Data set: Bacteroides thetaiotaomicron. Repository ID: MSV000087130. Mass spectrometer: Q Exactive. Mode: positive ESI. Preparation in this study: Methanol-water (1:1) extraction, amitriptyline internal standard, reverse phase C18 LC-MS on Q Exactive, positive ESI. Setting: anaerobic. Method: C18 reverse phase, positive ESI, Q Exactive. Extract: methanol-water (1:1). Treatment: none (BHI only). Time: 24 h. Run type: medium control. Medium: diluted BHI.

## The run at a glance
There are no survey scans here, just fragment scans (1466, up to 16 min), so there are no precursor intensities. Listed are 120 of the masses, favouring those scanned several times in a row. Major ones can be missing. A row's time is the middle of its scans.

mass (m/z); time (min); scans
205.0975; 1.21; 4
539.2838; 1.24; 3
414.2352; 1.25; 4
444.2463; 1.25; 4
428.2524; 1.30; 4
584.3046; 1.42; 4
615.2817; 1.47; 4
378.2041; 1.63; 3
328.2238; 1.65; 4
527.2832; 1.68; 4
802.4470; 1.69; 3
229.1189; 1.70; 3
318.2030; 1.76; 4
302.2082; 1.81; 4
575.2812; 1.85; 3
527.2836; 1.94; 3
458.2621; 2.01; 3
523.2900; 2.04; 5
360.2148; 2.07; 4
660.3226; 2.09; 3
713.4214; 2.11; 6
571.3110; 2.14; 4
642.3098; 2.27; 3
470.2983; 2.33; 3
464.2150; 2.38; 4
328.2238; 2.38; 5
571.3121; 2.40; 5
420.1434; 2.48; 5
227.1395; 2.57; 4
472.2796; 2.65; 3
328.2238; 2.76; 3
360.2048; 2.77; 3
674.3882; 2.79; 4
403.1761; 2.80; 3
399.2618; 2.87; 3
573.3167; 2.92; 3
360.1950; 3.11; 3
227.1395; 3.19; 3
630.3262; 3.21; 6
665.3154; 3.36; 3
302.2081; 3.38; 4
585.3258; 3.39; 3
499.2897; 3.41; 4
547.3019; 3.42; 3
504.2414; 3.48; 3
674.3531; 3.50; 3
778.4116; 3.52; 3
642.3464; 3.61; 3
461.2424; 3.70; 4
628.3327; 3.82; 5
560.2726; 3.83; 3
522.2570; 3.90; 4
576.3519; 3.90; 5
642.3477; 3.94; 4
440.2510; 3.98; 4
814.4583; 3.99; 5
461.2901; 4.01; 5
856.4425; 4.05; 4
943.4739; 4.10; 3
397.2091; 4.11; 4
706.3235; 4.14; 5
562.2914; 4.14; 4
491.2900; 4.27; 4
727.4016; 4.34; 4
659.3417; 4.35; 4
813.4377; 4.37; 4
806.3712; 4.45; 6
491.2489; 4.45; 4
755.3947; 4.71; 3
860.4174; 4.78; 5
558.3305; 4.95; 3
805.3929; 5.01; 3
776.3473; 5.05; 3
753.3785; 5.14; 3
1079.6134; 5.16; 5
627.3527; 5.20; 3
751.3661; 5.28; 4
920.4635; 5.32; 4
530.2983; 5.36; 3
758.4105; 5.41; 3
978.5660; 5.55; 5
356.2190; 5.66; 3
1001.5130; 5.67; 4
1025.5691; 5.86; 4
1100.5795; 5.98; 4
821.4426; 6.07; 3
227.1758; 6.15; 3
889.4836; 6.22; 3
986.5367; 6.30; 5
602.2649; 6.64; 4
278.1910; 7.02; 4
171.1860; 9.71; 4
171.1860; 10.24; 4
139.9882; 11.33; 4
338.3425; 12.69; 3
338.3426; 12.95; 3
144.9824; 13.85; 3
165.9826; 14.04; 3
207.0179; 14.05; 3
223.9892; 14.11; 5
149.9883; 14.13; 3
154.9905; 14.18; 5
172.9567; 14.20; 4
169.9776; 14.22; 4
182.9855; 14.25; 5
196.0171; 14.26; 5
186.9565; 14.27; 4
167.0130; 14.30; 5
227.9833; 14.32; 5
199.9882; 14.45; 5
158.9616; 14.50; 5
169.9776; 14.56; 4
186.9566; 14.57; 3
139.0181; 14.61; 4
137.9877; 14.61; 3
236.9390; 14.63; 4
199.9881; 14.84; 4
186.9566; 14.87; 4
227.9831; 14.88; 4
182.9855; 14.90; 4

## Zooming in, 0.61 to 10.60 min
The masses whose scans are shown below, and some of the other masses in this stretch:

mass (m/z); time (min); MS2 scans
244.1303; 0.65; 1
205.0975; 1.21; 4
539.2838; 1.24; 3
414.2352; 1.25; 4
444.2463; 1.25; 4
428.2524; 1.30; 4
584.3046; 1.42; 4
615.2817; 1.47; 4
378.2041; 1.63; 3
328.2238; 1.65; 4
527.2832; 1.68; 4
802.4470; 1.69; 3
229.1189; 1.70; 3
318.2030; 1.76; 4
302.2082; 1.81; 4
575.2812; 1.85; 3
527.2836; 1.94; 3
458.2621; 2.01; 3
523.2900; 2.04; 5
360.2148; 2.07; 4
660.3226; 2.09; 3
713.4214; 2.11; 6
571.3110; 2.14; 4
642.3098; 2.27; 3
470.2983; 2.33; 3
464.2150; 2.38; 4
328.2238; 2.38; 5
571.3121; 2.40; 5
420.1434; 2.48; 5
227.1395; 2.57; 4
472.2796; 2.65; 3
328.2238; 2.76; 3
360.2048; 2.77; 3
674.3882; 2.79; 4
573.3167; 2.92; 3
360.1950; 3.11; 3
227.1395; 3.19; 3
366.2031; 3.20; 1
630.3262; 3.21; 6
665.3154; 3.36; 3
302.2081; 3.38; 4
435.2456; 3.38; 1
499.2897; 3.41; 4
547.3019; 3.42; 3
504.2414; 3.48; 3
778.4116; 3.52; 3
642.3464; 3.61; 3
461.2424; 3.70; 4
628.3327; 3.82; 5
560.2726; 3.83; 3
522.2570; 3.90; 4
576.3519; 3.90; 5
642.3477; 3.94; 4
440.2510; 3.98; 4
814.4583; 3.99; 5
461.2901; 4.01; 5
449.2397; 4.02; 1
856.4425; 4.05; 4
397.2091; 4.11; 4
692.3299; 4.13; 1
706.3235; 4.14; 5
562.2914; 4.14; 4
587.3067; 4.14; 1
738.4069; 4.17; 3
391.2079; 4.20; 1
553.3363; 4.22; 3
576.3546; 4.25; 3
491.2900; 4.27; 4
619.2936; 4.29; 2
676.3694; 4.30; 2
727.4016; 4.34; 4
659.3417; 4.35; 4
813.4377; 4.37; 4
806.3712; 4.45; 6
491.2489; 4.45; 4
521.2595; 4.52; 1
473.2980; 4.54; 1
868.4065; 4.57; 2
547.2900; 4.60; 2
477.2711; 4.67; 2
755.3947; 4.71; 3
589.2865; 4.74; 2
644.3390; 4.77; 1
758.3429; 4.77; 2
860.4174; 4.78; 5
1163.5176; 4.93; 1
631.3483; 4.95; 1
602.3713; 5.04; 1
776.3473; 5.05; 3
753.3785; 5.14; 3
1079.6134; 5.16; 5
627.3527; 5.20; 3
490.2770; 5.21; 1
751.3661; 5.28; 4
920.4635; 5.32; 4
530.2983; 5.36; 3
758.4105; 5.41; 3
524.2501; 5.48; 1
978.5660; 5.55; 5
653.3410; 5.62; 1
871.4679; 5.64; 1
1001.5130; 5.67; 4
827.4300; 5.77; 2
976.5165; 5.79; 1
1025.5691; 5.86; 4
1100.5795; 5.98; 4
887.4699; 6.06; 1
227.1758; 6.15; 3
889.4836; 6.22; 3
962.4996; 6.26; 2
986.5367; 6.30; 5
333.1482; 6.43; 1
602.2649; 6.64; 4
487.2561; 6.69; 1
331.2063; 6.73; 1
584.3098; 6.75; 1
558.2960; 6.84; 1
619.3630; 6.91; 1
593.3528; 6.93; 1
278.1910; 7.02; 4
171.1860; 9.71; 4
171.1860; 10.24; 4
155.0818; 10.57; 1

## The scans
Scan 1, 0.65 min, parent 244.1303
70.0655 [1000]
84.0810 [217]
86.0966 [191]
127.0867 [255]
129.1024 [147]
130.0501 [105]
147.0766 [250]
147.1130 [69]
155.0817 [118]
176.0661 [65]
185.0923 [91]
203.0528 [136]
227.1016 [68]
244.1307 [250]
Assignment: Likely formula C10H17N3O4 ([M+H]+, ion C10H18N3O4+). Estimated probability 1.00.
Possible structures for C10H17N3O4 [M+H]+ (probability): Pro-Gln, NC(=O)CCC(NC(=O)C1CCCN1)C(=O)O: 41% | other: 59%
Fragment ions: 70.0655 = C4H8N+ | 84.0810 = C5H10N+ | 86.0966 = C5H12N+ | 127.0867 = C6H11N2O+ | 129.1024 = C6H13N2O+ | 130.0501 = C5H8NO3+ | 147.0766 = C5H11N2O3+ (C5H7NO lost) | 147.1130 = C6H15N2O2+ (C4H3NO2 lost) | 155.0817 = C7H11N2O2+ (C3H7NO2 lost) | 176.0661 = C5H10N3O4+ (C5H8 lost) | 185.0923 = C8H13N2O3+ (C2H5NO lost) | 244.1307 = C10H18N3O4+ precursor

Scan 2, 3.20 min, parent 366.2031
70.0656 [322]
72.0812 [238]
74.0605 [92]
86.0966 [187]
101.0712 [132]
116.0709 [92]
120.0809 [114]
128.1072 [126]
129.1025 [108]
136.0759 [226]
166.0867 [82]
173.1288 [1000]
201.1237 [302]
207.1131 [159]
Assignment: Tentatively Thr-Val-Phe, CC(C)C(NC(=O)C(N)C(C)O)C(=O)NC(Cc1ccccc1)C(=O)O or a related isomer (C18H27N3O5, [M+H]+). Estimated probability 0.60. Likely class: Polypeptides.
Fragment ions: 70.0656 = C4H8N+ | 72.0812 = C4H10N+ | 74.0605 = C3H8NO+ | 86.0966 = C5H12N+ | 101.0712 = C4H9N2O+ | 116.0709 = C5H10NO2+ | 120.0809 = C8H10N+ | 128.1072 = C7H14NO+ | 129.1025 = C6H13N2O+ | 136.0759 = C8H10NO+ | 166.0867 = C9H12NO2+ | 173.1288 = C8H17N2O2+ | 201.1237 = C9H17N2O3+ | 207.1131 = C11H15N2O2+

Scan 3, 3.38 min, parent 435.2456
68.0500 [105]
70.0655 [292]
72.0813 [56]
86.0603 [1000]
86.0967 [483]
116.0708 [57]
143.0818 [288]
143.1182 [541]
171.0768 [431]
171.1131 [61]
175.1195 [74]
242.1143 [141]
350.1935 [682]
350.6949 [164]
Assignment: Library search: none. Tentative formulas, best first: C18H35N4O8+, score 0.15. Small ions: 171.0768 C7H11N2O3+, 143.1182 C7H15N2O+, 143.0818 C6H11N2O2+, 116.0708 C5H10NO2+, 86.0967 C5H12N+, 86.0603 C4H8NO+, 72.0813 C4H10N+, 70.0655 C4H8N+, 68.0500 C4H6N+. Commonly read as 86.0967 (leucine or isoleucine immonium), 70.0655 (proline immonium), though other structures fit.

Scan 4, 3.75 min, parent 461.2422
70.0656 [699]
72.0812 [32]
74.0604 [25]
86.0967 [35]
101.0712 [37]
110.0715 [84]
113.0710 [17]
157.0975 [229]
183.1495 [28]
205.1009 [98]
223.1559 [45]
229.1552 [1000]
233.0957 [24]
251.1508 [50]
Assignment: Composition C20H37N4O6S+; not identified further. Estimated probability 0.93. Likely class: Carboxylic acids and derivatives. A better scan would help confirm this.
Fragment ions: 70.0656 = C4H8N+ | 110.0715 = C5H8N3+ | 157.0975 = C7H13N2O2+ | 223.1559 = C11H19N4O+ | 229.1552 = C11H21N2O3+

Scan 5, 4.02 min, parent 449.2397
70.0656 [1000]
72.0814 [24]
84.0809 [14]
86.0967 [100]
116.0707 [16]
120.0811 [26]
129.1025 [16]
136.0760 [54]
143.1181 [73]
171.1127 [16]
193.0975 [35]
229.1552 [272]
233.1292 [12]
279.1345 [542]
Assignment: Likely formula C22H32N4O6 ([M+H]+, ion C22H33N4O6+). Estimated probability 1.00. Likely class: Polypeptides.
Possible structures for C22H32N4O6 [M+H]+ (probability): CCC(C)C(NC(=O)CN)C(=O)N1CCCC1C(=O)NC(Cc1ccc(O)cc1)C(=O)O (in silico): 9% | CC(C)CC(NC(=O)CN)C(=O)N1CCCC1C(=O)NC(Cc1ccc(O)cc1)C(=O)O (in silico): 3% | other: 88%
Fragment ions: 70.0656 = C4H8N+ | 86.0967 = C5H12N+ | 136.0760 = C8H10NO+ | 143.1181 = C7H15N2O+ | 229.1552 = C11H21N2O3+ | 279.1345 = C14H19N2O4+

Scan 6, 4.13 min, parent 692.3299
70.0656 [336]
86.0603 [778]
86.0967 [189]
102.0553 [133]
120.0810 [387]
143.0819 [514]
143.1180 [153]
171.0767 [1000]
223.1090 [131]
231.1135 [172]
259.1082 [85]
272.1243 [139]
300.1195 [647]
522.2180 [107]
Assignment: Likely formula C31H45N7O11 ([M+H]+, ion C31H46N7O11+). Estimated probability 0.99.
Fragment ions: 70.0656 = C4H8N+ | 86.0603 = C4H8NO+ | 86.0967 = C5H12N+ | 102.0553 = C4H8NO2+ | 120.0810 = C8H10N+ | 143.0819 = C6H11N2O2+ | 143.1180 = C7H15N2O+ | 171.0767 = C7H11N2O3+ | 223.1090 = C11H15N2O3+ | 231.1135 = C13H15N2O2+ | 259.1082 = C14H15N2O3+ | 272.1243 = C11H18N3O5+

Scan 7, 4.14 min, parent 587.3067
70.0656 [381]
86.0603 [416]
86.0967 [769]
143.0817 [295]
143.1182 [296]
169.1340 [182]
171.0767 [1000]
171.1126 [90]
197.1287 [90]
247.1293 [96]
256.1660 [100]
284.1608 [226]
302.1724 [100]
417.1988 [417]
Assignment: Likely formula C25H42N6O10 ([M+H]+, ion C25H43N6O10+). Estimated probability 0.95. Likely class: Carboxylic acids and derivatives.
Possible structures for C25H42N6O10 [M+H]+ (probability): CCC(C)C(NC(=O)CNC(=O)C1CC(O)CN1C(=O)C(NC(=O)CN)C(C)CC)C(=O)NC(CC(=O)O)C(=O)O (in silico): 10% | other: 90%
Fragment ions: 70.0656 = C4H8N+ | 86.0603 = C4H8NO+ | 86.0967 = C5H12N+ | 143.0817 = C6H11N2O2+ | 143.1182 = C7H15N2O+ | 169.1340 = C9H17N2O+ | 171.0767 = C7H11N2O3+ | 171.1126 = C8H15N2O2+ | 197.1287 = C10H17N2O2+ | 247.1293 = C10H19N2O5+ | 256.1660 = C12H22N3O3+ | 284.1608 = C13H22N3O4+ | 302.1724 = C13H24N3O5+ | 417.1988 = C17H29N4O8+

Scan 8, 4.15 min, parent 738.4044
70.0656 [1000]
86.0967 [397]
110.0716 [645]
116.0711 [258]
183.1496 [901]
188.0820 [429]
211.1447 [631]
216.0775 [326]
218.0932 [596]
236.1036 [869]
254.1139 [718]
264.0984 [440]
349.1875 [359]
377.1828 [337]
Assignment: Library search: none. No confident formula. Small ions: 116.0711 C5H10NO2+, 86.0967 C5H12N+, 70.0656 C4H8N+. Commonly read as 86.0967 (leucine or isoleucine immonium), 70.0656 (proline immonium), though other structures fit.

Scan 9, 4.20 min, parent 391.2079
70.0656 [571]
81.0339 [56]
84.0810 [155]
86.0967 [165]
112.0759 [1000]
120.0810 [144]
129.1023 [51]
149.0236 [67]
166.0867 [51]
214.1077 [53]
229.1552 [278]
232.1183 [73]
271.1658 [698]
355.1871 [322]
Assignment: Likely formula C17H30N2O8 ([M+H]+, ion C17H31N2O8+). Estimated probability 0.94.
Fragment ions: 70.0656 = C4H8N+ | 81.0339 = C5H5O+ | 84.0810 = C5H10N+ | 86.0967 = C5H12N+ | 112.0759 = C6H10NO+ | 120.0810 = C8H10N+ | 129.1023 = C6H13N2O+ | 149.0236 = C8H5O3+ | 166.0867 = C9H12NO2+ | 214.1077 = C10H16NO4+ | 229.1552 = C11H21N2O3+ | 232.1183 = C10H18NO5+ | 271.1658 = C13H23N2O4+ | 355.1871 = C17H27N2O6+ (2 H2O lost)

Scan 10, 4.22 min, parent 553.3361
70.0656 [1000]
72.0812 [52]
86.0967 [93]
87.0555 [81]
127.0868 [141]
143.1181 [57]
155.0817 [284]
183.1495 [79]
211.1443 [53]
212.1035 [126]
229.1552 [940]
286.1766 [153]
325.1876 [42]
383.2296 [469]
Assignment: Likely formula C26H44N6O7 ([M+H]+, ion C26H45N6O7+). Estimated probability 0.90.
Fragment ions: 70.0656 = C4H8N+ | 72.0812 = C4H10N+ | 86.0967 = C5H12N+ | 87.0555 = C3H7N2O+ | 127.0868 = C6H11N2O+ | 143.1181 = C7H15N2O+ | 155.0817 = C7H11N2O2+ | 183.1495 = C10H19N2O+ | 211.1443 = C11H19N2O2+ | 212.1035 = C9H14N3O3+ | 229.1552 = C11H21N2O3+ | 286.1766 = C13H24N3O4+ | 325.1876 = C15H25N4O4+ | 383.2296 = C18H31N4O5+

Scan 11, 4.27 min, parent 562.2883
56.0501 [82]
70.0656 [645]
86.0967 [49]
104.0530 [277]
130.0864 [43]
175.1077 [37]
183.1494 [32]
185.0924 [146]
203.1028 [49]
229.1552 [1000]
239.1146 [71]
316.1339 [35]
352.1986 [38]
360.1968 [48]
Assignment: Likely formula C24H43N5O8S ([M+H]+, ion C24H44N5O8S+). Estimated probability 0.96.
Possible structures for C24H43N5O8S [M+H]+ (probability): CSCCC(NC(=O)C(NC(=O)C(N)C(C)O)C(C)O)C(=O)N1CCCC1C(=O)NC(CC(C)C)C(=O)O (in silico): 7% | CCC(C)C(NC(=O)C1CCCN1C(=O)C(CCSC)NC(=O)C(NC(=O)C(N)C(C)O)C(C)O)C(=O)O (in silico): 5% | other: 88%
Fragment ions: 56.0501 = C3H6N+ | 70.0656 = C4H8N+ | 86.0967 = C5H12N+ | 104.0530 = C4H10NS+ | 130.0864 = C6H12NO2+ | 185.0924 = C8H13N2O3+ | 203.1028 = C8H15N2O4+ | 229.1552 = C11H21N2O3+ | 239.1146 = C10H15N4O3+ | 360.1968 = C16H30N3O4S+

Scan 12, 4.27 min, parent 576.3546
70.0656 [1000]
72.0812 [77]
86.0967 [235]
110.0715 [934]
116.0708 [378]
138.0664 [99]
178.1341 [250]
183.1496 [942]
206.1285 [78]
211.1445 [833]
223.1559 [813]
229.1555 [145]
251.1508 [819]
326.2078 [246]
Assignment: Likely formula C28H45N7O6 ([M+H]+, ion C28H46N7O6+). A better scan would help confirm this. Estimated probability 0.71.
Possible structures for C28H45N7O6 [M+H]+ (probability): CC(C)CC(NC(=O)C1CCCN1C(=O)C(CC(C)C)NC(=O)C(N)Cc1cnc[nH]1)C(=O)N1CCCC1C(=O)O: 24% | CC(C)CC(N)C(=O)NC(Cc1cnc[nH]1)C(=O)N1CCCC1C(=O)NC(CC(C)C)C(=O)N1CCCC1C(=O)O (in silico): 3% | other: 73%
Fragment ions: 70.0656 = C4H8N+ | 72.0812 = C4H10N+ | 86.0967 = C5H12N+ | 110.0715 = C5H8N3+ | 116.0708 = C5H10NO2+ | 138.0664 = C6H8N3O+ | 178.1341 = C10H16N3+ | 183.1496 = C10H19N2O+ | 206.1285 = C11H16N3O+ | 211.1445 = C11H19N2O2+ | 223.1559 = C11H19N4O+ | 229.1555 = C11H21N2O3+

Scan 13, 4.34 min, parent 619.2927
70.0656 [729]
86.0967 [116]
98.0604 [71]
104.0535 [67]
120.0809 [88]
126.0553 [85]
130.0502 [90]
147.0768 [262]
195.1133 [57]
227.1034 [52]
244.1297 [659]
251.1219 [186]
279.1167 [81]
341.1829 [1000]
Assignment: Likely formula C29H42N6O7S ([M+H]+, ion C29H43N6O7S+). Estimated probability 0.99.
Possible structures for C29H42N6O7S [M+H]+ (probability): CSCCC(N)C(=O)NC(Cc1ccccc1)C(=O)N1CCCC1C(=O)N1CCCC1C(=O)NC(CCC(N)=O)C(=O)O (in silico): 23% | other: 77%
Fragment ions: 70.0656 = C4H8N+ | 86.0967 = C5H12N+ | 98.0604 = C5H8NO+ | 104.0535 = C4H10NS+ | 120.0809 = C8H10N+ | 126.0553 = C6H8NO2+ | 130.0502 = C5H8NO3+ | 147.0768 = C5H11N2O3+ | 195.1133 = C10H15N2O2+ | 244.1297 = C10H18N3O4+ | 251.1219 = C13H19N2OS+ | 341.1829 = C15H25N4O5+

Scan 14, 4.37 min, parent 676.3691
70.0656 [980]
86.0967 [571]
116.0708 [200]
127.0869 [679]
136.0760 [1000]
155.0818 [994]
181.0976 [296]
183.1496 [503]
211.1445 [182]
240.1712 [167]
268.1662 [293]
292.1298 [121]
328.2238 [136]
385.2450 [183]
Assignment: Likely formula C32H49N7O9 ([M+H]+, ion C32H50N7O9+). Estimated probability 0.91.
Fragment ions: 70.0656 = C4H8N+ | 86.0967 = C5H12N+ | 116.0708 = C5H10NO2+ | 127.0869 = C6H11N2O+ | 136.0760 = C8H10NO+ | 155.0818 = C7H11N2O2+ | 181.0976 = C9H13N2O2+ | 183.1496 = C10H19N2O+ | 211.1445 = C11H19N2O2+ | 240.1712 = C12H22N3O2+ | 268.1662 = C13H22N3O3+

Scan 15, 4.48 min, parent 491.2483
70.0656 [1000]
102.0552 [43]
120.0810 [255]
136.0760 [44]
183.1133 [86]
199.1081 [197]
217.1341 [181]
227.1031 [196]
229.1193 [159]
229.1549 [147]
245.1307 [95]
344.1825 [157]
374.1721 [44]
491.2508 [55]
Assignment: Likely formula C24H34N4O7 ([M+H]+, ion C24H35N4O7+). Estimated probability 0.99. Likely class: Polypeptides.
Possible structures for C24H34N4O7 [M+H]+ (probability): CC(C)C(NC(=O)C(CCC(=O)O)NC(=O)C1CCCN1C(=O)C(N)Cc1ccccc1)C(=O)O (in silico): 23% | other: 77%
Fragment ions: 70.0656 = C4H8N+ | 102.0552 = C4H8NO2+ | 120.0810 = C8H10N+ | 136.0760 = C8H10NO+ | 183.1133 = C9H15N2O2+ | 199.1081 = C9H15N2O3+ | 217.1341 = C13H17N2O+ | 227.1031 = C10H15N2O4+ | 229.1193 = C10H17N2O4+ | 229.1549 = C11H21N2O3+ | 344.1825 = C15H26N3O6+ | 374.1721 = C19H24N3O5+ | 491.2508 = C24H35N4O7+ precursor

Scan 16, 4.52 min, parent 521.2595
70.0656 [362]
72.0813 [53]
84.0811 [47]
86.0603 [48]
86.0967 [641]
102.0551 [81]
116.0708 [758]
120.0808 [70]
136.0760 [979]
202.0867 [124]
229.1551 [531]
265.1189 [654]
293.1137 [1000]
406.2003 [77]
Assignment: Likely formula C25H36N4O8 ([M+H]+, ion C25H37N4O8+). Estimated probability 1.00. Likely class: Carboxylic acids and derivatives.
Possible structures for C25H36N4O8 [M+H]+ (probability): CCC(C)C(NC(=O)C(CCC(=O)O)NC(=O)C(N)Cc1ccc(O)cc1)C(=O)N1CCCC1C(=O)O (in silico): 8% | CC(C)CC(NC(=O)C(CCC(=O)O)NC(=O)C(N)Cc1ccc(O)cc1)C(=O)N1CCCC1C(=O)O (in silico): 7% | other: 85%
Fragment ions: 70.0656 = C4H8N+ | 72.0813 = C4H10N+ | 84.0811 = C5H10N+ | 86.0603 = C4H8NO+ | 86.0967 = C5H12N+ | 102.0551 = C4H8NO2+ | 116.0708 = C5H10NO2+ | 120.0808 = C8H10N+ | 136.0760 = C8H10NO+ | 202.0867 = C12H12NO2+ | 229.1551 = C11H21N2O3+ | 265.1189 = C13H17N2O4+ | 293.1137 = C14H17N2O5+

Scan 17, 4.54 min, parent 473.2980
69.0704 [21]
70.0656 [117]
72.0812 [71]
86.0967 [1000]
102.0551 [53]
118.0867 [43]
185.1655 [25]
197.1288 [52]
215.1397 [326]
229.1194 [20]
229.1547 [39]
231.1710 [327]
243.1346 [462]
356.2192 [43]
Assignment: Likely formula C22H40N4O7 ([M+H]+, ion C22H41N4O7+). Estimated probability 0.98.
Fragment ions: 70.0656 = C4H8N+ | 72.0812 = C4H10N+ | 86.0967 = C5H12N+ | 102.0551 = C4H8NO2+ | 118.0867 = C5H12NO2+ | 197.1288 = C10H17N2O2+ | 215.1397 = C10H19N2O3+ | 231.1710 = C11H23N2O3+ | 243.1346 = C11H19N2O4+ | 356.2192 = C17H30N3O5+

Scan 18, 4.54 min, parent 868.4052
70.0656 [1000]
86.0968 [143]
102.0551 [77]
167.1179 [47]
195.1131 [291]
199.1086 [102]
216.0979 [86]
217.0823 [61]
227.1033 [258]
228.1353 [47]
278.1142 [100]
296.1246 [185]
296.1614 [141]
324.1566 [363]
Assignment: Composition C37H58N9O15+; not identified further. Estimated probability 0.90. Likely class: Polypeptides.
Fragment ions: 70.0656 = C4H8N+ | 86.0968 = C5H12N+ | 102.0551 = C4H8NO2+ | 167.1179 = C9H15N2O+ | 195.1131 = C10H15N2O2+ | 199.1086 = C9H15N2O3+ | 216.0979 = C8H14N3O4+ | 217.0823 = C8H13N2O5+ | 228.1353 = C10H18N3O3+

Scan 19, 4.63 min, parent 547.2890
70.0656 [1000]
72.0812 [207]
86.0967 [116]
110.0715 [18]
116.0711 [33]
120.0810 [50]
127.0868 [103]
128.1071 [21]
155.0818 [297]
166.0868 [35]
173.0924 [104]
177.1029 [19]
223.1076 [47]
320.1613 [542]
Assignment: Likely formula C26H38N6O7 ([M+H]+, ion C26H39N6O7+). Estimated probability 0.99.
Fragment ions: 70.0656 = C4H8N+ | 72.0812 = C4H10N+ | 86.0967 = C5H12N+ | 120.0810 = C8H10N+ | 127.0868 = C6H11N2O+ | 155.0818 = C7H11N2O2+ | 173.0924 = C7H13N2O3+ | 223.1076 = C11H15N2O3+ | 320.1613 = C16H22N3O4+

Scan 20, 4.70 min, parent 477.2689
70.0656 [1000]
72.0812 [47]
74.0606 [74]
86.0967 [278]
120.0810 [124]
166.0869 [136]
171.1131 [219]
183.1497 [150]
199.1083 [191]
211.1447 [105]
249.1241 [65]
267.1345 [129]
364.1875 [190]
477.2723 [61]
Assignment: Likely formula C24H36N4O6 ([M+H]+, ion C24H37N4O6+). Estimated probability 0.90. Likely class: Polypeptides. A better scan would help confirm this.
Possible structures for C24H36N4O6 [M+H]+ (probability): CCC(C)C(N)C(=O)N1CCCC1C(=O)NC(C(=O)NC(Cc1ccccc1)C(=O)O)C(C)O (in silico): 19% | other: 81%
Fragment ions: 70.0656 = C4H8N+ | 72.0812 = C4H10N+ | 74.0606 = C3H8NO+ | 86.0967 = C5H12N+ | 120.0810 = C8H10N+ | 166.0869 = C9H12NO2+ | 171.1131 = C8H15N2O2+ | 183.1497 = C10H19N2O+ | 199.1083 = C9H15N2O3+ | 211.1447 = C11H19N2O2+ | 249.1241 = C13H17N2O3+ | 267.1345 = C13H19N2O4+ | 364.1875 = C18H26N3O5+ | 477.2723 = C24H37N4O6+ precursor

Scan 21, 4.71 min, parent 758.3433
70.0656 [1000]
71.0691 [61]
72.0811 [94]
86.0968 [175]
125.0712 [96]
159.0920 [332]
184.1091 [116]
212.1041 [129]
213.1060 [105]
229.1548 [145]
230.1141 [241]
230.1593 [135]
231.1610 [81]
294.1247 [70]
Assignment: C38H45FN9O7+ fits the precursor's mass; [M+H]+ of C38H44FN9O7. Structure not assigned.
Fragment ions: 70.0656 = C4H8N+ | 72.0811 = C4H10N+ | 86.0968 = C5H12N+ | 125.0712 = C6H9N2O+ | 159.0920 = C10H11N2+

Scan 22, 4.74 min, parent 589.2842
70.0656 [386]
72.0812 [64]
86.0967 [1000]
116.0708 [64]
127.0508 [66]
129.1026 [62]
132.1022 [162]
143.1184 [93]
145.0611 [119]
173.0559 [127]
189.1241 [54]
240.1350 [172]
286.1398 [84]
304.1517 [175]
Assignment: Likely formula C24H40N6O11 ([M+H]+, ion C24H41N6O11+). Estimated probability 0.98.
Fragment ions: 70.0656 = C4H8N+ | 72.0812 = C4H10N+ | 86.0967 = C5H12N+ | 116.0708 = C5H10NO2+ | 127.0508 = C5H7N2O2+ | 129.1026 = C6H13N2O+ | 132.1022 = C6H14NO2+ | 143.1184 = C7H15N2O+ | 145.0611 = C5H9N2O3+ | 173.0559 = C6H9N2O4+ | 189.1241 = C8H17N2O3+ | 240.1350 = C11H18N3O3+ | 286.1398 = C12H20N3O5+ | 304.1517 = C12H22N3O6+

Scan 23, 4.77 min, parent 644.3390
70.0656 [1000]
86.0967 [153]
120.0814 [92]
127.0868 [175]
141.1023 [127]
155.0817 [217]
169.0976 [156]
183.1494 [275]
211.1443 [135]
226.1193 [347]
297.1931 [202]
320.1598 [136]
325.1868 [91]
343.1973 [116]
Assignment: Composition C31H46N7O8+; not identified further. Estimated probability 0.96. Likely class: Polypeptides.
Fragment ions: 70.0656 = C4H8N+ | 86.0967 = C5H12N+ | 120.0814 = C8H10N+ | 127.0868 = C6H11N2O+ | 141.1023 = C7H13N2O+ | 155.0817 = C7H11N2O2+ | 169.0976 = C8H13N2O2+ | 183.1494 = C10H19N2O+ | 211.1443 = C11H19N2O2+ | 226.1193 = C10H16N3O3+ | 297.1931 = C14H25N4O3+ | 343.1973 = C15H27N4O5+

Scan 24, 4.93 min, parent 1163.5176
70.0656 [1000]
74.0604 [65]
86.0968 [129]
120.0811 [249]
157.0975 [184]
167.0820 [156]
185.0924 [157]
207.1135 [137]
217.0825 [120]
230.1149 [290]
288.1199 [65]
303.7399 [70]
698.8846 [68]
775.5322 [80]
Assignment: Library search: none. No confident formula. Small ions: 167.0820 C8H11N2O2+, 157.0975 C7H13N2O2+, 120.0811 C8H10N+, 86.0968 C5H12N+, 74.0604 C3H8NO+, 70.0656 C4H8N+. Commonly read as 120.0811 (phenylalanine immonium), 70.0656 (proline immonium), though other structures fit.

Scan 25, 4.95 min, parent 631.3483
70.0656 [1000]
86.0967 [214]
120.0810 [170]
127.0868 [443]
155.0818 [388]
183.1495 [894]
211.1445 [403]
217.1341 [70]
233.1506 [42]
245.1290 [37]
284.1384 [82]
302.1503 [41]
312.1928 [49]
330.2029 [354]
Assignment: Composition C31H47N6O8+; not identified further. Estimated probability 0.99. Likely class: Polypeptides.
Fragment ions: 70.0656 = C4H8N+ | 86.0967 = C5H12N+ | 120.0810 = C8H10N+ | 127.0868 = C6H11N2O+ | 155.0818 = C7H11N2O2+ | 183.1495 = C10H19N2O+ | 211.1445 = C11H19N2O2+ | 217.1341 = C13H17N2O+ | 302.1503 = C16H20N3O3+ | 312.1928 = C15H26N3O4+ | 330.2029 = C15H28N3O5+

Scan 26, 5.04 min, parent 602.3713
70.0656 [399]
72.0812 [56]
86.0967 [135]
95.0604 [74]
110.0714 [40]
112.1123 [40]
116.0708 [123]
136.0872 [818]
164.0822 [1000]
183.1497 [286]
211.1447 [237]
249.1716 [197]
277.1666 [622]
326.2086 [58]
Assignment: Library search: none. No confident formula. Small ions: 136.0872 C7H10N3+, 116.0708 C5H10NO2+, 95.0604 C5H7N2+, 86.0967 C5H12N+, 72.0812 C4H10N+, 70.0656 C4H8N+. Commonly read as 70.0656 (proline immonium), though other structures fit.

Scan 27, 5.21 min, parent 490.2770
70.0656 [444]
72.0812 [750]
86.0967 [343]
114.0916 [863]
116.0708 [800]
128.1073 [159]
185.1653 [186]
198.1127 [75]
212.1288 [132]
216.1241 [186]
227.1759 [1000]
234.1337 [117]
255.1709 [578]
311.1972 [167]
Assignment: Likely formula C22H39N3O9 ([M+H]+, ion C22H40N3O9+). Estimated probability 0.93. Likely class: Carboxylic acids and derivatives.
Fragment ions: 70.0656 = C4H8N+ | 72.0812 = C4H10N+ | 86.0967 = C5H12N+ | 114.0916 = C6H12NO+ | 116.0708 = C5H10NO2+ | 128.1073 = C7H14NO+ | 185.1653 = C10H21N2O+ | 198.1127 = C10H16NO3+ | 212.1288 = C11H18NO3+ | 216.1241 = C10H18NO4+ | 227.1759 = C12H23N2O2+ | 234.1337 = C10H20NO5+ | 255.1709 = C13H23N2O3+ | 311.1972 = C16H27N2O4+

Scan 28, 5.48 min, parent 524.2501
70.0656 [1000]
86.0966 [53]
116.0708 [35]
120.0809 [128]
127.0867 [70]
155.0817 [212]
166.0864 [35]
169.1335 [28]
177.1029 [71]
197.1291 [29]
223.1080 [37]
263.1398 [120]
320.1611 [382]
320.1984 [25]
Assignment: Likely formula C27H33N5O6 ([M+H]+, ion C27H34N5O6+). Estimated probability 0.99. Likely class: Polypeptides.
Possible structures for C27H33N5O6 [M+H]+ (probability): NCC(=O)NC(Cc1ccccc1)C(=O)N1CCCC1C(=O)NCC(=O)NC(Cc1ccccc1)C(=O)O (in silico): 21% | other: 79%
Fragment ions: 70.0656 = C4H8N+ | 86.0966 = C5H12N+ | 120.0809 = C8H10N+ | 127.0867 = C6H11N2O+ | 155.0817 = C7H11N2O2+ | 177.1029 = C10H13N2O+ | 263.1398 = C14H19N2O3+ | 320.1611 = C16H22N3O4+

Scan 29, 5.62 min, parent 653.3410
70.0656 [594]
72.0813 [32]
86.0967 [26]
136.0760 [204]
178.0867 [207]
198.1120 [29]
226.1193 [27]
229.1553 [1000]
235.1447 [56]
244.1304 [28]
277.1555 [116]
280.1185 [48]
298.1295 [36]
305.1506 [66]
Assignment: Composition C31H49N4O11+; not identified further. Estimated probability 1.00.
Fragment ions: 70.0656 = C4H8N+ | 136.0760 = C8H10NO+ | 178.0867 = C10H12NO2+ | 229.1553 = C11H21N2O3+ | 235.1447 = C13H19N2O2+ | 277.1555 = C15H21N2O3+ | 280.1185 = C14H18NO5+ | 305.1506 = C16H21N2O4+

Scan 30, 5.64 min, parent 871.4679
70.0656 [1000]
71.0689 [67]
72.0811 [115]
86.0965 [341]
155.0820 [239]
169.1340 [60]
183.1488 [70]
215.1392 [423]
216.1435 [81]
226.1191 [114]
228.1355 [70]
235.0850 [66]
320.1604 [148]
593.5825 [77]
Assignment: Ion formula probably C41H63N10O11+. Another ion of the same compound would help confirm this. Estimated probability 0.56.
Fragment ions: 70.0656 = C4H8N+ | 72.0811 = C4H10N+ | 86.0965 = C5H12N+ | 155.0820 = C7H11N2O2+ | 169.1340 = C9H17N2O+ | 183.1488 = C10H19N2O+ | 215.1392 = C10H19N2O3+ | 226.1191 = C10H16N3O3+ | 228.1355 = C10H18N3O3+ | 320.1604 = C16H22N3O4+

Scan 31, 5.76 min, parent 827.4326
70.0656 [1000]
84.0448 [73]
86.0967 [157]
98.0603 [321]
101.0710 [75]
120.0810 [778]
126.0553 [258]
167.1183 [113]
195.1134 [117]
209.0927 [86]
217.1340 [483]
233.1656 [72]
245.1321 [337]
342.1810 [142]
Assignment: Likely formula C40H58N8O11 ([M+H]+, ion C40H59N8O11+). Estimated probability 0.91.
Fragment ions: 70.0656 = C4H8N+ | 84.0448 = C4H6NO+ | 86.0967 = C5H12N+ | 98.0603 = C5H8NO+ | 101.0710 = C4H9N2O+ | 120.0810 = C8H10N+ | 126.0553 = C6H8NO2+ | 167.1183 = C9H15N2O+ | 195.1134 = C10H15N2O2+ | 209.0927 = C10H13N2O3+ | 217.1340 = C13H17N2O+ | 233.1656 = C14H21N2O+ | 342.1810 = C19H24N3O3+

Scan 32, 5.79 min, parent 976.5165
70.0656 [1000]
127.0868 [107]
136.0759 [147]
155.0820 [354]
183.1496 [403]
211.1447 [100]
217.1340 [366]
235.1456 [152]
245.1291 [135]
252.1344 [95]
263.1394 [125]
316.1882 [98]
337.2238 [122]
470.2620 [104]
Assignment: Likely formula C49H69N9O12 ([M+H]+, ion C49H70N9O12+). Estimated probability 0.94.
Possible structures for C49H69N9O12 [M+H]+ (probability): CCC(C)C(NC(=O)C1CCCN1C(=O)CNC(=O)C1CCCN1C(=O)C(Cc1ccccc1)NC(=O)C1CCCN1C(=O)C(NC(=O)C(N)Cc1ccc(O)cc1)C(C)C)C(=O)NC(CO)C(=O)O (in silico): 11% | other: 89%
Fragment ions: 70.0656 = C4H8N+ | 127.0868 = C6H11N2O+ | 136.0759 = C8H10NO+ | 155.0820 = C7H11N2O2+ | 183.1496 = C10H19N2O+ | 211.1447 = C11H19N2O2+ | 217.1340 = C13H17N2O+ | 235.1456 = C13H19N2O2+ | 245.1291 = C14H17N2O2+ | 252.1344 = C12H18N3O3+ | 263.1394 = C14H19N2O3+

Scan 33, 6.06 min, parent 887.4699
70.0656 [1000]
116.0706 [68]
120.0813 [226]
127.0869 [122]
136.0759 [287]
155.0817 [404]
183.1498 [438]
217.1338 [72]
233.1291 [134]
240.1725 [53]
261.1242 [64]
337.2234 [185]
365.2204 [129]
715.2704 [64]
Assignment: Likely formula C46H62N8O10 ([M+H]+, ion C46H63N8O10+). Estimated probability 0.96. Likely class: Carboxylic acids and derivatives.
Possible structures for C46H62N8O10 [M+H]+ (probability): CCC(C)C(NC(=O)C1CCCN1C(=O)CNC(=O)C1CCCN1C(=O)C(Cc1ccccc1)NC(=O)C1CCCN1C(=O)C(N)Cc1ccc(O)cc1)C(=O)N1CCCC1C(=O)O: 49% | CC(C)CC(NC(=O)C1CCCN1C(=O)CNC(=O)C1CCCN1C(=O)C(Cc1ccccc1)NC(=O)C1CCCN1C(=O)C(N)Cc1ccc(O)cc1)C(=O)N1CCCC1C(=O)O (in silico): 4% | other: 47%
Fragment ions: 70.0656 = C4H8N+ | 116.0706 = C5H10NO2+ | 120.0813 = C8H10N+ | 127.0869 = C6H11N2O+ | 136.0759 = C8H10NO+ | 155.0817 = C7H11N2O2+ | 183.1498 = C10H19N2O+ | 217.1338 = C13H17N2O+ | 233.1291 = C13H17N2O2+ | 261.1242 = C14H17N2O3+ | 715.2704 = C36H39N6O10+

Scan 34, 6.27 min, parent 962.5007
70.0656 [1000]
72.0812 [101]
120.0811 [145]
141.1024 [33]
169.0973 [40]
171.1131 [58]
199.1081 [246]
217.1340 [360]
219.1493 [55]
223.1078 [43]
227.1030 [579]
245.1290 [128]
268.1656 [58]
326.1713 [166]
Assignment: Composition C48H68N9O12+; not identified further. Estimated probability 0.91.
Fragment ions: 70.0656 = C4H8N+ | 72.0812 = C4H10N+ | 120.0811 = C8H10N+ | 169.0973 = C8H13N2O2+ | 171.1131 = C8H15N2O2+ | 199.1081 = C9H15N2O3+ | 217.1340 = C13H17N2O+ | 219.1493 = C13H19N2O+ | 223.1078 = C11H15N2O3+ | 227.1030 = C10H15N2O4+ | 245.1290 = C14H17N2O2+ | 268.1656 = C13H22N3O3+

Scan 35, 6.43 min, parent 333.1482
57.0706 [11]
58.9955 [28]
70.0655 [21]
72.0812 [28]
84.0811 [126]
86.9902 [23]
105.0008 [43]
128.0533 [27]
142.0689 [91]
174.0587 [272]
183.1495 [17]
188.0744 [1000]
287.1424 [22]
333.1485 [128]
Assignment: Likely formula C14H24N2O5S ([M+H]+, ion C14H25N2O5S+). Estimated probability 0.98. Likely class: Carboxylic acids and derivatives.
Fragment ions: 84.0811 = C5H10N+ | 105.0008 = C3H5O2S+ | 142.0689 = C7H12NS+ | 174.0587 = C7H12NO2S+ | 188.0744 = C8H14NO2S+ | 333.1485 = C14H25N2O5S+ precursor

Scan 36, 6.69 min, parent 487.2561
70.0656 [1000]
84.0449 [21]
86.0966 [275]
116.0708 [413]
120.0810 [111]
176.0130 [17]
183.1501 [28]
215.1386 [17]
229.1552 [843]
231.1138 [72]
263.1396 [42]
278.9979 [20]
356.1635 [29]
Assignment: Composition C25H35N4O6+; not identified further. Estimated probability 0.99.
Fragment ions: 70.0656 = C4H8N+ | 86.0966 = C5H12N+ | 116.0708 = C5H10NO2+ | 120.0810 = C8H10N+ | 229.1552 = C11H21N2O3+ | 231.1138 = C13H15N2O2+ | 263.1396 = C14H19N2O3+

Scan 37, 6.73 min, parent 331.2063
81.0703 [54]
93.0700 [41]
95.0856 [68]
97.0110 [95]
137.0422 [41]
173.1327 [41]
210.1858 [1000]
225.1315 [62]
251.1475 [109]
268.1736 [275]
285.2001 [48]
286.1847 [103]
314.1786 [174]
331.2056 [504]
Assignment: Composition C16H31N2O3S+; not identified further. Estimated probability 0.96. Likely class: Carboxylic acids and derivatives.
Fragment ions: 81.0703 = C6H9+ | 93.0700 = C7H9+ | 95.0856 = C7H11+ | 97.0110 = C5H5S+ | 137.0422 = C8H9S+ | 173.1327 = C13H17+ | 210.1858 = C13H24NO+ | 225.1315 = C13H21OS+ | 251.1475 = C15H23OS+ | 268.1736 = C15H26NOS+ (CH5NO2 lost) | 285.2001 = C15H29N2OS+ (CH2O2 lost) | 286.1847 = C15H28NO2S+ (CH3NO lost) | 314.1786 = C16H28NO3S+ (NH3 lost) | 331.2056 = C16H31N2O3S+ precursor

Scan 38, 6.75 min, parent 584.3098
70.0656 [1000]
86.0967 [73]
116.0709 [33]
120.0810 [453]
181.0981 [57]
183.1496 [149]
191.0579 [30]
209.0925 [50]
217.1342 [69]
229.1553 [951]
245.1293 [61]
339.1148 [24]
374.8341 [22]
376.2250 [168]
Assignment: Likely formula C30H41N5O7 ([M+H]+, ion C30H42N5O7+). Estimated probability 0.98. Likely class: Polypeptides.
Possible structures for C30H41N5O7 [M+H]+ (probability): CCC(C)C(NC(=O)C1CCCN1C(=O)C(Cc1ccccc1)NC(=O)C1CCCN1C(=O)C1CCC(=O)N1)C(=O)O (in silico): 11% | CC(C)CC(NC(=O)C1CCCN1C(=O)C(Cc1ccccc1)NC(=O)C1CCCN1C(=O)C1CCC(=O)N1)C(=O)O (in silico): 3% | other: 86%
Fragment ions: 70.0656 = C4H8N+ | 86.0967 = C5H12N+ | 120.0810 = C8H10N+ | 181.0981 = C9H13N2O2+ | 183.1496 = C10H19N2O+ | 209.0925 = C10H13N2O3+ | 217.1342 = C13H17N2O+ | 229.1553 = C11H21N2O3+ | 245.1293 = C14H17N2O2+ | 376.2250 = C20H30N3O4+

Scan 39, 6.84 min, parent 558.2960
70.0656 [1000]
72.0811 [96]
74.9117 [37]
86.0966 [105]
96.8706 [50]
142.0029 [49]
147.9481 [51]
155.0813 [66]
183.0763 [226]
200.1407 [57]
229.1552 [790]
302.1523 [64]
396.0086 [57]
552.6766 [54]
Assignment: Likely formula C28H39N5O7 ([M+H]+, ion C28H40N5O7+). Estimated probability 0.93.
Fragment ions: 70.0656 = C4H8N+ | 72.0811 = C4H10N+ | 86.0966 = C5H12N+ | 155.0813 = C7H11N2O2+ | 183.0763 = C8H11N2O3+ | 200.1407 = C9H18N3O2+ | 229.1552 = C11H21N2O3+

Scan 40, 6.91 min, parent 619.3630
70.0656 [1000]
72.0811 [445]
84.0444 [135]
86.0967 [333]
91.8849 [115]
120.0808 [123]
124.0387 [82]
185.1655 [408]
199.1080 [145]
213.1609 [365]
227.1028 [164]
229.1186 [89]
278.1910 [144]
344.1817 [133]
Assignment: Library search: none. No confident formula. Small ions: 120.0808 C8H10N+, 86.0967 C5H12N+, 84.0444 C4H6NO+, 72.0811 C4H10N+, 70.0656 C4H8N+. Commonly read as 86.0967 (leucine or isoleucine immonium), 70.0656 (proline immonium), though other structures fit.

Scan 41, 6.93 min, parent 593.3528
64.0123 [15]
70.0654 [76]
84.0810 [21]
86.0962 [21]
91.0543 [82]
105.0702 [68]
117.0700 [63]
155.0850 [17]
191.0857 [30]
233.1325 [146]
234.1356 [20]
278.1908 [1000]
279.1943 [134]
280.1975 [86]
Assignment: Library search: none. No confident formula. Small ions: 117.0700 C9H9+, 105.0702 C8H9+, 91.0543 C7H7+, 70.0654 C4H8N+.

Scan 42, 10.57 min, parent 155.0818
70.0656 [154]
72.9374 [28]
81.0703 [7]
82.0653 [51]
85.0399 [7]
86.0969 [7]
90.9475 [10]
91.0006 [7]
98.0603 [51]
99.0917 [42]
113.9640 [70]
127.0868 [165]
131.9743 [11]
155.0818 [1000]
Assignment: Likely Cyclo-prolylglycine, O=C1NCC(=O)N2CCCC12 or a close isomer (C7H10N2O2, [M+H]+). Estimated probability 0.81. Likely class: Carboxylic acids and derivatives.
Possible structures for C7H10N2O2 [M+H]+ (probability): Cyclo-prolylglycine, O=C1NCC(=O)N2CCCC12: 44% | other: 56%
Fragment ions: 70.0656 = C4H8N+ (C3H3NO2 lost) | 81.0703 = C6H9+ (CH2N2O2 lost) | 82.0653 = C5H8N+ (C2H3NO2 lost) | 85.0399 = C3H5N2O+ (C4H6O lost) | 98.0603 = C5H8NO+ (C2H3NO lost) | 99.0917 = C5H11N2+ (C2O2 lost) | 127.0868 = C6H11N2O+ (CO lost) | 155.0818 = C7H11N2O2+ precursor

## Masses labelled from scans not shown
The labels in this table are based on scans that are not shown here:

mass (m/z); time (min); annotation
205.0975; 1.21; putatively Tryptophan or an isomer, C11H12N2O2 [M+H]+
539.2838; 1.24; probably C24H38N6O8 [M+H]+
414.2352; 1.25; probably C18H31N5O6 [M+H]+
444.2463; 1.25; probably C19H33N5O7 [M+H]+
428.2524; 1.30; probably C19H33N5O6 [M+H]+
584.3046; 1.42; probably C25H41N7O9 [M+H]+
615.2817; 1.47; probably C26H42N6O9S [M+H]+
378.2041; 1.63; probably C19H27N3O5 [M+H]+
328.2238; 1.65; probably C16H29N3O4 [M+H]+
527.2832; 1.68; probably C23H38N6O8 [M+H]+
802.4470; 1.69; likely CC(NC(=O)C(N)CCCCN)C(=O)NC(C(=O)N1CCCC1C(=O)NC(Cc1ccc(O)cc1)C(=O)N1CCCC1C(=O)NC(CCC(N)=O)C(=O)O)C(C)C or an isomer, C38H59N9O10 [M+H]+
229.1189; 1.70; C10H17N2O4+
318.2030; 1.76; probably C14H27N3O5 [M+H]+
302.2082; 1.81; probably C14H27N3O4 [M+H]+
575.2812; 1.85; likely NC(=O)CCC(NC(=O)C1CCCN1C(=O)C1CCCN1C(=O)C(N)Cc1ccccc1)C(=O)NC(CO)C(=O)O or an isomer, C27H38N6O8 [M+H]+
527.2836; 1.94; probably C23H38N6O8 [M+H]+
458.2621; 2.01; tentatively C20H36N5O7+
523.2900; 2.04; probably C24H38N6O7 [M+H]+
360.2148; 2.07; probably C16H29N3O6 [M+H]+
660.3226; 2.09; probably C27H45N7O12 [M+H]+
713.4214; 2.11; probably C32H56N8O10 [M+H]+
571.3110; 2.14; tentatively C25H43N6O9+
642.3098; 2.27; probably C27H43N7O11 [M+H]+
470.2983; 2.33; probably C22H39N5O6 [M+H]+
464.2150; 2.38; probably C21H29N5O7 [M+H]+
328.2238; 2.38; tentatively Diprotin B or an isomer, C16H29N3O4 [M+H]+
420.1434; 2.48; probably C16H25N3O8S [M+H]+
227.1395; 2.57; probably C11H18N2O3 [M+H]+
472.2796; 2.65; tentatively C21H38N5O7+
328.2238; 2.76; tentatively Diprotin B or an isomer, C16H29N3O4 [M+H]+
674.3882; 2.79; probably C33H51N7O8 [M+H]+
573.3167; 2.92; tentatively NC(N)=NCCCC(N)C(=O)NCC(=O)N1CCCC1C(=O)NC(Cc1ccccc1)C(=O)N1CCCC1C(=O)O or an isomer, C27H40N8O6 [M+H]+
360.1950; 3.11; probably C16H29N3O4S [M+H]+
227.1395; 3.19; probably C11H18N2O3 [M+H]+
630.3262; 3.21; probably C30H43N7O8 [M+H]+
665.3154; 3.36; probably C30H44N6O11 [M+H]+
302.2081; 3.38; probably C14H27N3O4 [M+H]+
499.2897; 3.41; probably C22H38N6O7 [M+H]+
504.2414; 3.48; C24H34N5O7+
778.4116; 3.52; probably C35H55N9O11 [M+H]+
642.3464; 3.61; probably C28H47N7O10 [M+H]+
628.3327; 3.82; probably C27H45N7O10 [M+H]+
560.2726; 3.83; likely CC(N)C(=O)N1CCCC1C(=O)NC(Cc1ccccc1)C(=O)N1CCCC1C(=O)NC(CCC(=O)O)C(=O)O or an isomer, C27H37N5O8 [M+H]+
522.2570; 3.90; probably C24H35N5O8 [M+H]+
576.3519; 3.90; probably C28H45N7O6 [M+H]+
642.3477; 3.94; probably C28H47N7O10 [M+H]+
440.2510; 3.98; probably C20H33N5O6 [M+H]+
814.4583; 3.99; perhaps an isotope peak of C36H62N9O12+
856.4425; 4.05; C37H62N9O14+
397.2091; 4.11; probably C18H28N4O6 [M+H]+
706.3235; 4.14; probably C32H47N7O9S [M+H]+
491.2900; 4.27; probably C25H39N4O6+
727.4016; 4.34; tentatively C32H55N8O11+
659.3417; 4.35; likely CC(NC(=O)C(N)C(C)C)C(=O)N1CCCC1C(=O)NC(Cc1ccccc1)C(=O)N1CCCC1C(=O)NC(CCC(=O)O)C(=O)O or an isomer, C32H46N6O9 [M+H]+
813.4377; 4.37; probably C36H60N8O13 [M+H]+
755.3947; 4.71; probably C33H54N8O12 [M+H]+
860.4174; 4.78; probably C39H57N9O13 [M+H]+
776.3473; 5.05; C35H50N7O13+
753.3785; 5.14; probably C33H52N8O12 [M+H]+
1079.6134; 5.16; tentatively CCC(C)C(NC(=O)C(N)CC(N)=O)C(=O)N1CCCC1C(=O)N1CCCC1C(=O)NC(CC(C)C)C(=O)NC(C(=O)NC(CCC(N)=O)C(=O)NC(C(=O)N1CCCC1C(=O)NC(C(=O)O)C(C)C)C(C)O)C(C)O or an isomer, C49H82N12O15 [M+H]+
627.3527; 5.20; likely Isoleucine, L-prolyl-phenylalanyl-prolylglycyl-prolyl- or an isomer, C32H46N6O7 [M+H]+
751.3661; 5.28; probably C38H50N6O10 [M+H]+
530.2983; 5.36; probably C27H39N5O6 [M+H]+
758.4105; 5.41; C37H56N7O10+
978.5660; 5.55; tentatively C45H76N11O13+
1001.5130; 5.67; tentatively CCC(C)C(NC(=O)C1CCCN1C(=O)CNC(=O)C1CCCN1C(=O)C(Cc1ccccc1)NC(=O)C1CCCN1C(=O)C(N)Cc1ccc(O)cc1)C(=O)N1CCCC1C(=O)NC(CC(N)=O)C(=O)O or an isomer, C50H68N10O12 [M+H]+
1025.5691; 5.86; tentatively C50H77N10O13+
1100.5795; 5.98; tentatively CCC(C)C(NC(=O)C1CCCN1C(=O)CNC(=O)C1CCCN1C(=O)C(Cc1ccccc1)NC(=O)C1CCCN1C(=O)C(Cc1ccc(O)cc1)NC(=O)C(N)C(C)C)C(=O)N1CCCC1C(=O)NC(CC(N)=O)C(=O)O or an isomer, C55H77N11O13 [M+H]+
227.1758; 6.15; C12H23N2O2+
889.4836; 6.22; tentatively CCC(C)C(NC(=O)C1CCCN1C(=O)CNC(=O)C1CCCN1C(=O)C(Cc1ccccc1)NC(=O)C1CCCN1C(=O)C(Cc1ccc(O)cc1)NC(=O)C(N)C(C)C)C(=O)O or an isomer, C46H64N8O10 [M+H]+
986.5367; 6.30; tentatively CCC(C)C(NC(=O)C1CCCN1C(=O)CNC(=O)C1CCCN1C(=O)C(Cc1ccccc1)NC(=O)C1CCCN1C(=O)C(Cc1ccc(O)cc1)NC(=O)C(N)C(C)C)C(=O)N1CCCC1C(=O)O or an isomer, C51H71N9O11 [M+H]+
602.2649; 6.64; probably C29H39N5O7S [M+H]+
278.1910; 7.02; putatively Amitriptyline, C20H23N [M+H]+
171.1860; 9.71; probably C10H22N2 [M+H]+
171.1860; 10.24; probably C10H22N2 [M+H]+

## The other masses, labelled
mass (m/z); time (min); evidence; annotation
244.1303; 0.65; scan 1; probably C10H17N3O4 [M+H]+
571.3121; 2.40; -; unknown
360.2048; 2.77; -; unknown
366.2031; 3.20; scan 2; tentatively Thr-Val-Phe or an isomer, C18H27N3O5 [M+H]+
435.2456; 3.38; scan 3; unknown
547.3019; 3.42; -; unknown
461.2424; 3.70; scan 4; probably C20H37N4O6S+
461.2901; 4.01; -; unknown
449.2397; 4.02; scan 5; probably C22H32N4O6 [M+H]+
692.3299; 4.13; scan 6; probably C31H45N7O11 [M+H]+
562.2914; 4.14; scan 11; probably C24H43N5O8S [M+H]+
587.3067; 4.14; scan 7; probably C25H42N6O10 [M+H]+
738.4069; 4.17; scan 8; unknown
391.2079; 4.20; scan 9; probably C17H30N2O8 [M+H]+
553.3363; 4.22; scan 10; probably C26H44N6O7 [M+H]+
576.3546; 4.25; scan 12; probably C28H45N7O6 [M+H]+
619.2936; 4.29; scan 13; probably C29H42N6O7S [M+H]+
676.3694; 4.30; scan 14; probably C32H49N7O9 [M+H]+
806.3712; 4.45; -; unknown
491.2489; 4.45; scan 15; probably C24H34N4O7 [M+H]+
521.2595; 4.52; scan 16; probably C25H36N4O8 [M+H]+
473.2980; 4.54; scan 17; probably C22H40N4O7 [M+H]+
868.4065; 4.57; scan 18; C37H58N9O15+
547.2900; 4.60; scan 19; probably C26H38N6O7 [M+H]+
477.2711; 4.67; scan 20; probably C24H36N4O6 [M+H]+
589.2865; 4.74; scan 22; probably C24H40N6O11 [M+H]+
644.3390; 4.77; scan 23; C31H46N7O8+
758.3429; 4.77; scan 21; probably C38H44FN9O7 [M+H]+
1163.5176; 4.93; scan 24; unknown
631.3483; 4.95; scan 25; C31H47N6O8+
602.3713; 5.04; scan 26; unknown
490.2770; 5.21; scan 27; probably C22H39N3O9 [M+H]+
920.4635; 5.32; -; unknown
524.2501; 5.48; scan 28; probably C27H33N5O6 [M+H]+
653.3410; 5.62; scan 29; C31H49N4O11+
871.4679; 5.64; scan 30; tentatively C41H63N10O11+
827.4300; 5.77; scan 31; probably C40H58N8O11 [M+H]+
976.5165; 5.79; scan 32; probably C49H69N9O12 [M+H]+
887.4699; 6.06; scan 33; probably C46H62N8O10 [M+H]+
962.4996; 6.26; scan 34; C48H68N9O12+
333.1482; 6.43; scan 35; probably C14H24N2O5S [M+H]+
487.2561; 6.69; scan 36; C25H35N4O6+
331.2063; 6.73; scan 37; C16H31N2O3S+
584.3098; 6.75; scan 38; probably C30H41N5O7 [M+H]+
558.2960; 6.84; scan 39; probably C28H39N5O7 [M+H]+
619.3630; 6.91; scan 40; unknown
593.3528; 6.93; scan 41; unknown
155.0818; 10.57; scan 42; likely Cyclo-prolylglycine or an isomer, C7H10N2O2 [M+H]+